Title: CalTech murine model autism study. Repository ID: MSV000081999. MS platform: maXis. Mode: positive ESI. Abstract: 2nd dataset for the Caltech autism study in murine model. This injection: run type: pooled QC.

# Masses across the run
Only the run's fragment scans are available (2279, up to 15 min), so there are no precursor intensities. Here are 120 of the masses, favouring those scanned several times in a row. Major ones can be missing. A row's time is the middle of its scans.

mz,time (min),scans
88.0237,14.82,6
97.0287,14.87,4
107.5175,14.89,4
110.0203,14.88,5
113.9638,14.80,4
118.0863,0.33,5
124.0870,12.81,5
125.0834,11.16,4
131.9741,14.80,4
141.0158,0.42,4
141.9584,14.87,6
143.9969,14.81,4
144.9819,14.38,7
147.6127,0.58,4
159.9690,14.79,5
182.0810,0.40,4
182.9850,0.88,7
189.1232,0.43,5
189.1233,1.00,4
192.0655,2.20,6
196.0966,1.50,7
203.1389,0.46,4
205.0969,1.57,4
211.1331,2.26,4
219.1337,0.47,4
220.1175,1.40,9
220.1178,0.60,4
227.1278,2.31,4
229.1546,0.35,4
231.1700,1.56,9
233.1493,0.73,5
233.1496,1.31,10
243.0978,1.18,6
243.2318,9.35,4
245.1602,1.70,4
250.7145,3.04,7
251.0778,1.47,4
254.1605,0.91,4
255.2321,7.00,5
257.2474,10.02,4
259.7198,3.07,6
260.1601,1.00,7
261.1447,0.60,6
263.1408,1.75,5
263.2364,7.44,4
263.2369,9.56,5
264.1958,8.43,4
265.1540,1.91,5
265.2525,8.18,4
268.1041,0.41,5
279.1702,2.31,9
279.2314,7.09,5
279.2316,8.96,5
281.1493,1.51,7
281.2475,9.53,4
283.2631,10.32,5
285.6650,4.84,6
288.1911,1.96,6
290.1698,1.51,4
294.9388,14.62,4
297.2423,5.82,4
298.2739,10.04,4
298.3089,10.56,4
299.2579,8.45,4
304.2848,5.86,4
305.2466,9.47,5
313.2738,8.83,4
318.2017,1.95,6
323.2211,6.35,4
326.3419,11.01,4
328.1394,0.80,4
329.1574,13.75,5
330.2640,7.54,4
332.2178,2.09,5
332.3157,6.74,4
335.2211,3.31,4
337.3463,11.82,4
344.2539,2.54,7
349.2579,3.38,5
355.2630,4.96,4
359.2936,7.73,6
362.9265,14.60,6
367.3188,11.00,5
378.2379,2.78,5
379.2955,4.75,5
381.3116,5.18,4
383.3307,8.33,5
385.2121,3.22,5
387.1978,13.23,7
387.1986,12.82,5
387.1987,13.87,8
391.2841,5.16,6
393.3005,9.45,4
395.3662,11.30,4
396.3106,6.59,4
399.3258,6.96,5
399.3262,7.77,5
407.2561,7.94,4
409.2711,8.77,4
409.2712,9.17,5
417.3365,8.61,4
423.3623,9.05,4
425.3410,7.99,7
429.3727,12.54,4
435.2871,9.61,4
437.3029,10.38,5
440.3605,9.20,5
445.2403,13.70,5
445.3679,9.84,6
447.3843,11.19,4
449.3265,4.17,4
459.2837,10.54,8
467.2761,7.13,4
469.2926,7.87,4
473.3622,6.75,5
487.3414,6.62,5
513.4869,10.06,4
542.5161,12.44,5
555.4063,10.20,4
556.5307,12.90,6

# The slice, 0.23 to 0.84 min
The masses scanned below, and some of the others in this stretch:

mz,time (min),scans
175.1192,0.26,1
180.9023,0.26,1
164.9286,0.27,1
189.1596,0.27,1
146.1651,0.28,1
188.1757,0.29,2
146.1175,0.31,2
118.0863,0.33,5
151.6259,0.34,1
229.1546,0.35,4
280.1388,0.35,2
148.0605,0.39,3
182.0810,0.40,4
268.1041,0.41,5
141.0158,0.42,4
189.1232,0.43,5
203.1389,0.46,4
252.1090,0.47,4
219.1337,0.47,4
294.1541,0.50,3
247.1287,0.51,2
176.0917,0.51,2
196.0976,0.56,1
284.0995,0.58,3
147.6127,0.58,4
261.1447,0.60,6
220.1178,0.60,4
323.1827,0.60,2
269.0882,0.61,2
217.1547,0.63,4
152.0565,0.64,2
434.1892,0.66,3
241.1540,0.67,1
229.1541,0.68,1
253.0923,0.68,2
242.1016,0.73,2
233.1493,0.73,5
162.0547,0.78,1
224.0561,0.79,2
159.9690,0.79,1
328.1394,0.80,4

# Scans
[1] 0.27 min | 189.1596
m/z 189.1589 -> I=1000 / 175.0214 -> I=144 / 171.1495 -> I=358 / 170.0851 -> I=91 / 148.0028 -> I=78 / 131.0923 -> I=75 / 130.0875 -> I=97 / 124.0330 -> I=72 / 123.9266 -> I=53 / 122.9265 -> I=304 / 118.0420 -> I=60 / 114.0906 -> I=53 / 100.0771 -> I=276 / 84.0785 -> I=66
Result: Best ion formula, uncertain: C9H21N2O2+.

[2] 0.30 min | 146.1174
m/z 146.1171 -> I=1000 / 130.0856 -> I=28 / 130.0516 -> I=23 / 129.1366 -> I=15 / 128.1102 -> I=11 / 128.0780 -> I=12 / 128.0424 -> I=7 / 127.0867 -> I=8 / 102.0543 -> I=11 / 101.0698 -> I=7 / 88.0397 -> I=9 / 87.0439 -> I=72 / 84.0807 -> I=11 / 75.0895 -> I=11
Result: The ion is C7H16NO2+.
Annotated peaks: m/z 146.1171 C7H16NO2+ (precursor) | m/z 130.0856 C6H12NO2+ (CH4 lost) | m/z 102.0543 C4H8NO2+ (C3H8 lost) | m/z 88.0397 C3H6NO2+ (C4H10 lost) | m/z 87.0439 C4H7O2+ (C3H9N lost) | m/z 84.0807 C5H10N+ (C2H6O2 lost)

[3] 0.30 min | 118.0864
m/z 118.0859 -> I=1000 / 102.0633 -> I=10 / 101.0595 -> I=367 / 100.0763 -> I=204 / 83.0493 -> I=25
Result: The ion is C5H12NO2+.
Annotated peaks: m/z 118.0859 C5H12NO2+ (precursor) | m/z 101.0595 C5H9O2+ (NH3 lost) | m/z 100.0763 C5H10NO+ (H2O lost) | m/z 83.0493 C5H7O+ (H2O + NH3 lost)

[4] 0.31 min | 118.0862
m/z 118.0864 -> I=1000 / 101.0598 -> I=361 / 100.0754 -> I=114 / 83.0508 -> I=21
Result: The ion is C5H12NO2+.
Annotated peaks: m/z 118.0864 C5H12NO2+ (precursor) | m/z 101.0598 C5H9O2+ (NH3 lost) | m/z 100.0754 C5H10NO+ (H2O lost)

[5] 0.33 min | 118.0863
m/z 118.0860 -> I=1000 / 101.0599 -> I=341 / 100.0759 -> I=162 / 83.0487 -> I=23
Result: The ion is C5H12NO2+.
Annotated peaks: m/z 118.0860 C5H12NO2+ (precursor) | m/z 101.0599 C5H9O2+ (NH3 lost) | m/z 100.0759 C5H10NO+ (H2O lost) | m/z 83.0487 C5H7O+ (H2O + NH3 lost)

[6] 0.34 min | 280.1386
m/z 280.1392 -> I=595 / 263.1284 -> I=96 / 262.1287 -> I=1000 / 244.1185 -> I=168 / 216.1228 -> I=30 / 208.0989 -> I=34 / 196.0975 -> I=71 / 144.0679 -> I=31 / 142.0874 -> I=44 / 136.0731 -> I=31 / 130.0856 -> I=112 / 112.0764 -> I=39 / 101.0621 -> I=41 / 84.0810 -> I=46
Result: Likely formula C11H21NO7 ([M+H]+, ion C11H22NO7+). Likely class: Carboxylic acids and derivatives.
Ranked candidates for C11H21NO7 [M+H]+: CC(C)C(NCC(=O)C(O)C(O)C(O)CO)C(=O)O 0.10 | N-(1-Deoxy-1-fructosyl)valine, CC(C)C(NCC1(O)OC(CO)C(O)C1O)C(=O)O 0.08 | N-(1-deoxy-fructopyranos-1-yl)-valine betaine, CC(C)C(NCC1(O)OCC(O)C(O)C1O)C(=O)O 0.08 | other 0.74
Annotated peaks: m/z 280.1392 C11H22NO7+ (precursor) | m/z 262.1287 C11H20NO6+ (H2O lost) | m/z 244.1185 C11H18NO5+ (2 H2O lost) | m/z 196.0975 C10H14NO3+ | m/z 130.0856 C6H12NO2+ | m/z 84.0810 C5H10N+

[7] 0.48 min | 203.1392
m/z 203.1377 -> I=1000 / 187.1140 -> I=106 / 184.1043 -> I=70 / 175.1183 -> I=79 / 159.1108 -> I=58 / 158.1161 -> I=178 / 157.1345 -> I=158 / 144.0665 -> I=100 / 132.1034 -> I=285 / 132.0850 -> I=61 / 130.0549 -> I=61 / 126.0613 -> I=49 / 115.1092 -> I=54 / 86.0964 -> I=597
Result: The ion is C9H19N2O3+. Likely class: Carboxylic acids and derivatives.
Ranked candidates for C9H18N2O3 [M+H]+: Ala-Ile, CCC(C)C(NC(=O)C(C)N)C(=O)O 0.14 | Ala-Leu, CC(C)CC(NC(=O)C(C)N)C(=O)O 0.10 | other 0.76
Annotated peaks: m/z 203.1377 C9H19N2O3+ (precursor) | m/z 157.1345 C8H17N2O+ (CH2O2 lost) | m/z 144.0665 C6H10NO3+ (C3H9N lost) | m/z 86.0964 C5H12N+

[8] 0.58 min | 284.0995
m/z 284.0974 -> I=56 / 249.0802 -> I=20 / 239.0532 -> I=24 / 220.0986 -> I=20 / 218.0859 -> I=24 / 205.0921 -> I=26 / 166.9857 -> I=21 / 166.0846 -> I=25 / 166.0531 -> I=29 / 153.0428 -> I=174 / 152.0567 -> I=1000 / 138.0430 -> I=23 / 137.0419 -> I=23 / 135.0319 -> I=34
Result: Likely formula C10H13N5O5 ([M+H]+, ion C10H14N5O5+).
Ranked candidates for C10H13N5O5 [M+H]+: Guanosine, Nc1nc2c(ncn2C2OC(CO)C(O)C2O)c(=O)[nH]1 0.09 | Nc1[nH]c(=O)nc2c1ncn2C1(O)C(O)COC1CO 0.04 | other 0.87
Annotated peaks: m/z 284.0974 C10H14N5O5+ (precursor) | m/z 153.0428 C7H7NO3+• | m/z 152.0567 C5H6N5O+

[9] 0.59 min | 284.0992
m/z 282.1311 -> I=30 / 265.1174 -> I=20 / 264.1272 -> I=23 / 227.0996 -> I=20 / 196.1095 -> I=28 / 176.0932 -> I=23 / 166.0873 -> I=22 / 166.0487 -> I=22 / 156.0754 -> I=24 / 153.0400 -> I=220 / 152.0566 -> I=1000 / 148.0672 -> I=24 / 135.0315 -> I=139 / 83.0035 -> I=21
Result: Likely formula C10H13N5O5 ([M+H]+, ion C10H14N5O5+). Likely class: Purine nucleosides.
Ranked candidates for C10H13N5O5 [M+H]+: Guanosine, Nc1nc2c(ncn2C2OC(CO)C(O)C2O)c(=O)[nH]1 0.41 | other 0.59
Annotated peaks: m/z 153.0400 C5H5N4O2+ | m/z 152.0566 C5H6N5O+ | m/z 135.0315 C7H5NO2+•

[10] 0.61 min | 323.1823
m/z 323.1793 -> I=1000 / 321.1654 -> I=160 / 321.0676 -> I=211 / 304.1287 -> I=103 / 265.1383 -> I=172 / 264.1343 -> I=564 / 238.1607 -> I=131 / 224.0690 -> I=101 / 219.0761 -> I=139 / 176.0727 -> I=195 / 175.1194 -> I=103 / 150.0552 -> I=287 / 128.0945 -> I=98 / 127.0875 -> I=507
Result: Not annotated.

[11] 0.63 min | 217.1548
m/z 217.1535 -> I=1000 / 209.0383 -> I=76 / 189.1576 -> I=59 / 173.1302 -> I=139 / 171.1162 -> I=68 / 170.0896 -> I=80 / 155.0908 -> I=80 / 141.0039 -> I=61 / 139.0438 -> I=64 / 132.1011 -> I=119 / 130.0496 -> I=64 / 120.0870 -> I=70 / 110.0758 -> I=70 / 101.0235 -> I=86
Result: Best ion formula, uncertain: C10H21N2O3+. A better scan would help confirm this.

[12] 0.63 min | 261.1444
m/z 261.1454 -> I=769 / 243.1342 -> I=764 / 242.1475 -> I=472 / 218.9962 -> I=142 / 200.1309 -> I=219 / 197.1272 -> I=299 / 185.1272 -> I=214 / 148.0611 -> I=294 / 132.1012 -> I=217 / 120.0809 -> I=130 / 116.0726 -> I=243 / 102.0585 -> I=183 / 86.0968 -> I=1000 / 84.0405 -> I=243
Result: The ion is C11H21N2O5+.

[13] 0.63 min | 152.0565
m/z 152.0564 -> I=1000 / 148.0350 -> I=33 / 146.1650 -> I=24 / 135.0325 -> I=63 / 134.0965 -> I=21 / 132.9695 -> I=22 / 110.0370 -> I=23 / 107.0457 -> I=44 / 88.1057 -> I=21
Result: Best ion formula, uncertain: C5H6N5O+.

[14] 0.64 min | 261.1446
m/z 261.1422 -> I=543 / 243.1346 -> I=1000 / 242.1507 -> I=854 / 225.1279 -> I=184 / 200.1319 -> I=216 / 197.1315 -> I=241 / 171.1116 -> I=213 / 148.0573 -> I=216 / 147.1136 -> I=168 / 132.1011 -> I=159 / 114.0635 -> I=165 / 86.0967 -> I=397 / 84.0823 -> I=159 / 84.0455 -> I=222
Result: Precursor loses H2O to 243.1346, C5H7NO3 to 132.1011. Fragments with one fitting formula: 86.0967 C5H12N+. Possible markers: 86.0967 (leucine or isoleucine immonium).

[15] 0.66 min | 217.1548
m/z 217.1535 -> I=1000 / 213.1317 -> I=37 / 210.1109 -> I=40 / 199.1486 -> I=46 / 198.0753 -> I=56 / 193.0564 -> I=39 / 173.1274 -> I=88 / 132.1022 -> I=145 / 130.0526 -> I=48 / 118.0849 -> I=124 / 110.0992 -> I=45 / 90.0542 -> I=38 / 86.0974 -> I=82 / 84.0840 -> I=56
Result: Best ion formula, uncertain: C10H21N2O3+.

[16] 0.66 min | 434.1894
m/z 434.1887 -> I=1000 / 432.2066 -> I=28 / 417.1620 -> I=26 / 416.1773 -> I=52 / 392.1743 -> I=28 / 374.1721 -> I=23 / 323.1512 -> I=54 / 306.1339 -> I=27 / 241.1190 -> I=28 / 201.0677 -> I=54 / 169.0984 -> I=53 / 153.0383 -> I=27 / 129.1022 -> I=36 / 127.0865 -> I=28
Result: Likely formula C17H31N5O4S2 ([M+H]+, ion C17H32N5O4S2+). A better scan would help confirm this.
Annotated peaks: m/z 434.1887 C17H32N5O4S2+ (precursor) | m/z 417.1620 C17H29N4O4S2+ (NH3 lost) | m/z 416.1773 C17H30N5O3S2+ (H2O lost) | m/z 241.1190 C11H17N2O4+ | m/z 201.0677 C6H11N5OS+• | m/z 129.1022 C6H13N2O+ | m/z 127.0865 C6H11N2O+

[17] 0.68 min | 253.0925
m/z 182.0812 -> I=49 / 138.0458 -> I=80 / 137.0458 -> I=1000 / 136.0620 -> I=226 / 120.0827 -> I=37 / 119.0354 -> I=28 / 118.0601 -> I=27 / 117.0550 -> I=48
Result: [M+H]+ of C10H12N4O4; a weak lead is Deoxyinosine, O=c1[nH]cnc2c1ncn2C1CC(O)C(CO)O1 or something close to it. A better scan would help confirm this.
Ranked candidates for C10H12N4O4 [M+H]+: Deoxyinosine, O=c1[nH]cnc2c1ncn2C1CC(O)C(CO)O1 0.13 | other 0.87
Annotated peaks: m/z 182.0812 C9H12NO3+ (CHN3O lost) | m/z 137.0458 C5H5N4O+ | m/z 117.0550 C5H9O3+

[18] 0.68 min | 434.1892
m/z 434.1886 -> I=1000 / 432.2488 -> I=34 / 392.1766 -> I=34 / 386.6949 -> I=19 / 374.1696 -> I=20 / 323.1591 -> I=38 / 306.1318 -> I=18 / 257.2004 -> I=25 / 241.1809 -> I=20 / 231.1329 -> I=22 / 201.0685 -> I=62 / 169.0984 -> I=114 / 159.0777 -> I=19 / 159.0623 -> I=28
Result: Best ion formula, uncertain: C17H32N5O4S2+. A better scan would help confirm this.
Annotated peaks: m/z 434.1886 C17H32N5O4S2+ (precursor) | m/z 392.1766 C15H30N5O3S2+ (C2H2O lost) | m/z 241.1809 C14H25O3+ | m/z 201.0685 C8H13N2O2S+

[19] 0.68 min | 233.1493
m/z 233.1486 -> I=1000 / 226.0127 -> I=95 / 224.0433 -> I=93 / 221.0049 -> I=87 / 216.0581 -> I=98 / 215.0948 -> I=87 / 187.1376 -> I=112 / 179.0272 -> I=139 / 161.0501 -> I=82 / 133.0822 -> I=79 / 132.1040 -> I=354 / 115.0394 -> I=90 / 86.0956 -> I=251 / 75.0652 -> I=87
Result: The ion is C10H21N2O4+. A better scan would help confirm this.

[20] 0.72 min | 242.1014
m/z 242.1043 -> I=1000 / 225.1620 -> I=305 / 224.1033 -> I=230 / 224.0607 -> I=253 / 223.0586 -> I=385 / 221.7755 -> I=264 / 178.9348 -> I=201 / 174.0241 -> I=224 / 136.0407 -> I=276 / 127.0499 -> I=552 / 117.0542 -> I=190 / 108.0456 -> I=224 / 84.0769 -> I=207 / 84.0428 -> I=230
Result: Fragments with one fitting formula: 117.0542 C5H9O3+.

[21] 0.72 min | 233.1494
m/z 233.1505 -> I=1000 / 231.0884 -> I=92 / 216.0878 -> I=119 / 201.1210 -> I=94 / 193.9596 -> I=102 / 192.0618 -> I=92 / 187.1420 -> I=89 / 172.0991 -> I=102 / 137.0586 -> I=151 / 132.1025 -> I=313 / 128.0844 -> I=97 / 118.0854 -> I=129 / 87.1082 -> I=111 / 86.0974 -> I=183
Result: Best ion formula, uncertain: C10H21N2O4+.

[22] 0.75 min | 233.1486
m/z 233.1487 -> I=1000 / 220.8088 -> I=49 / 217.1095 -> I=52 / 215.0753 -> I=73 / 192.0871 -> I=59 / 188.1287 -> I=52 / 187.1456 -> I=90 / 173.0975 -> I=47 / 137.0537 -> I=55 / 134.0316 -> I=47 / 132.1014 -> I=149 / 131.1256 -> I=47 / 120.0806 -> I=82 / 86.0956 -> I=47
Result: Best ion formula, uncertain: C10H21N2O4+. A better scan would help confirm this.

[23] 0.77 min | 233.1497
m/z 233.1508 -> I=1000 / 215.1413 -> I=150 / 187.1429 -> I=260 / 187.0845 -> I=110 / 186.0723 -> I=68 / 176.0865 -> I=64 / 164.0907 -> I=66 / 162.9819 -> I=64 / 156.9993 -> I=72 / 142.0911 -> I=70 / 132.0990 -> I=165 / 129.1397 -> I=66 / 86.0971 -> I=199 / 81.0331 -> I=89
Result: Best ion formula, uncertain: C10H21N2O4+.

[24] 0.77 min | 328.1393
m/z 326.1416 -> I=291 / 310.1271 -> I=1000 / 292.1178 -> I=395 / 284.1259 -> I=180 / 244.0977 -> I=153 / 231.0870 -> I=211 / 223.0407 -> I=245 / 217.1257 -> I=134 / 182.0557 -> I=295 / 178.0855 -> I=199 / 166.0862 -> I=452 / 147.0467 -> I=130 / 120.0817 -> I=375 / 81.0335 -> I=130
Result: Best ion formula, uncertain: C15H22NO7+.
Annotated peaks: m/z 310.1271 C15H20NO6+ (H2O lost) | m/z 292.1178 C15H18NO5+ (2 H2O lost) | m/z 284.1259 C14H20O6+• | m/z 244.0977 C14H14NO3+ | m/z 231.0870 C10H15O6+ (C5H7NO lost) | m/z 178.0855 C10H12NO2+ | m/z 166.0862 C9H12NO2+ | m/z 120.0817 C8H10N+ | m/z 81.0335 C5H5O+

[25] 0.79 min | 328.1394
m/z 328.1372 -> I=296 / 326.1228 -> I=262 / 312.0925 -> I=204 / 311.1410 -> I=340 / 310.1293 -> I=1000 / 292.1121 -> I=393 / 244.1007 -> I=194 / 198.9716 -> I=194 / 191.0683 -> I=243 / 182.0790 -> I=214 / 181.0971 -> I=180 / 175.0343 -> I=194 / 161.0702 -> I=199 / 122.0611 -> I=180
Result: The ion is C15H22NO7+. A better scan would help confirm this. Some main peaks are unassigned, so the spectrum may be mixed.

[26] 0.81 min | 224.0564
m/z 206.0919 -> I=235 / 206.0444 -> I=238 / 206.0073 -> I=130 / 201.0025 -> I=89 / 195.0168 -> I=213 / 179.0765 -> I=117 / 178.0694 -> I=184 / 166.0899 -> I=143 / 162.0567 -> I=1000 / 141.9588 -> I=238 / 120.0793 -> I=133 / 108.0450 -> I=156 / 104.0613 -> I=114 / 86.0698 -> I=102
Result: Fragments with one fitting formula: 108.0450 C6H6NO+.

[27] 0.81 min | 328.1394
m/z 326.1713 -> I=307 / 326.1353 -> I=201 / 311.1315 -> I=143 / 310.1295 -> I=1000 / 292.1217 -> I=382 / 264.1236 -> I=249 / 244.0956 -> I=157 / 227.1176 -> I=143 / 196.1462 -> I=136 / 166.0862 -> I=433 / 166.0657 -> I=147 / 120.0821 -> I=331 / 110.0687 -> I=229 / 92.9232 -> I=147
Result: The ion is C15H22NO7+. A better scan would help confirm this.

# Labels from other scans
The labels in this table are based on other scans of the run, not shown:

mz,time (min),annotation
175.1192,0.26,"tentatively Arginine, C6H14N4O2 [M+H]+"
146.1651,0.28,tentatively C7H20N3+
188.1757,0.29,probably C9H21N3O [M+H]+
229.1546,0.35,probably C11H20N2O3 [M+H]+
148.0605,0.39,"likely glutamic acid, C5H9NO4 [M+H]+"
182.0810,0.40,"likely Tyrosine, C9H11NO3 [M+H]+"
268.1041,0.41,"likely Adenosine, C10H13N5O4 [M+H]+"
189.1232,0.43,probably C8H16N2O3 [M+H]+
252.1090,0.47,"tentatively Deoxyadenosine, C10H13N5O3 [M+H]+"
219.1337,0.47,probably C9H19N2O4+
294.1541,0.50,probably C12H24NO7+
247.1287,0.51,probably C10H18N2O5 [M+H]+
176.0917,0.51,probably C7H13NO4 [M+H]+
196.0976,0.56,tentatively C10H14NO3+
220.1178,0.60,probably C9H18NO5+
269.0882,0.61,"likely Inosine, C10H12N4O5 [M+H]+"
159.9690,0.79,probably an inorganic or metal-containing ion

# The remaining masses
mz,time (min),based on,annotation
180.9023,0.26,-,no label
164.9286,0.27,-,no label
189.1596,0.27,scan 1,tentatively C9H21N2O2+
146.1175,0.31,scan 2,C7H16NO2+
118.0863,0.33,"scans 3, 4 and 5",C5H12NO2+
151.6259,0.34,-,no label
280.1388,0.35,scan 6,probably C11H21NO7 [M+H]+
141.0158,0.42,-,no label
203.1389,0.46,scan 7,C9H19N2O3+
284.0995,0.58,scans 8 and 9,probably C10H13N5O5 [M+H]+
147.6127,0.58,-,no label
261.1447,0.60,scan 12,probably C11H21N2O5+
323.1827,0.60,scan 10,no label
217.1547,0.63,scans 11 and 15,tentatively C10H21N2O3+
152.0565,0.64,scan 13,tentatively C5H6N5O+
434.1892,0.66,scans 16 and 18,probably C17H31N5O4S2 [M+H]+
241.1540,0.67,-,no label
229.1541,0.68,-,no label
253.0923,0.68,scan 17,"tentatively Deoxyinosine or an isomer, C10H12N4O4 [M+H]+"
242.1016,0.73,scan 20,no label
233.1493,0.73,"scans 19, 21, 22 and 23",probably C10H21N2O4+
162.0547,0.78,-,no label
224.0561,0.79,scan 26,no label
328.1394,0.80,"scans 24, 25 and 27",tentatively C15H22NO7+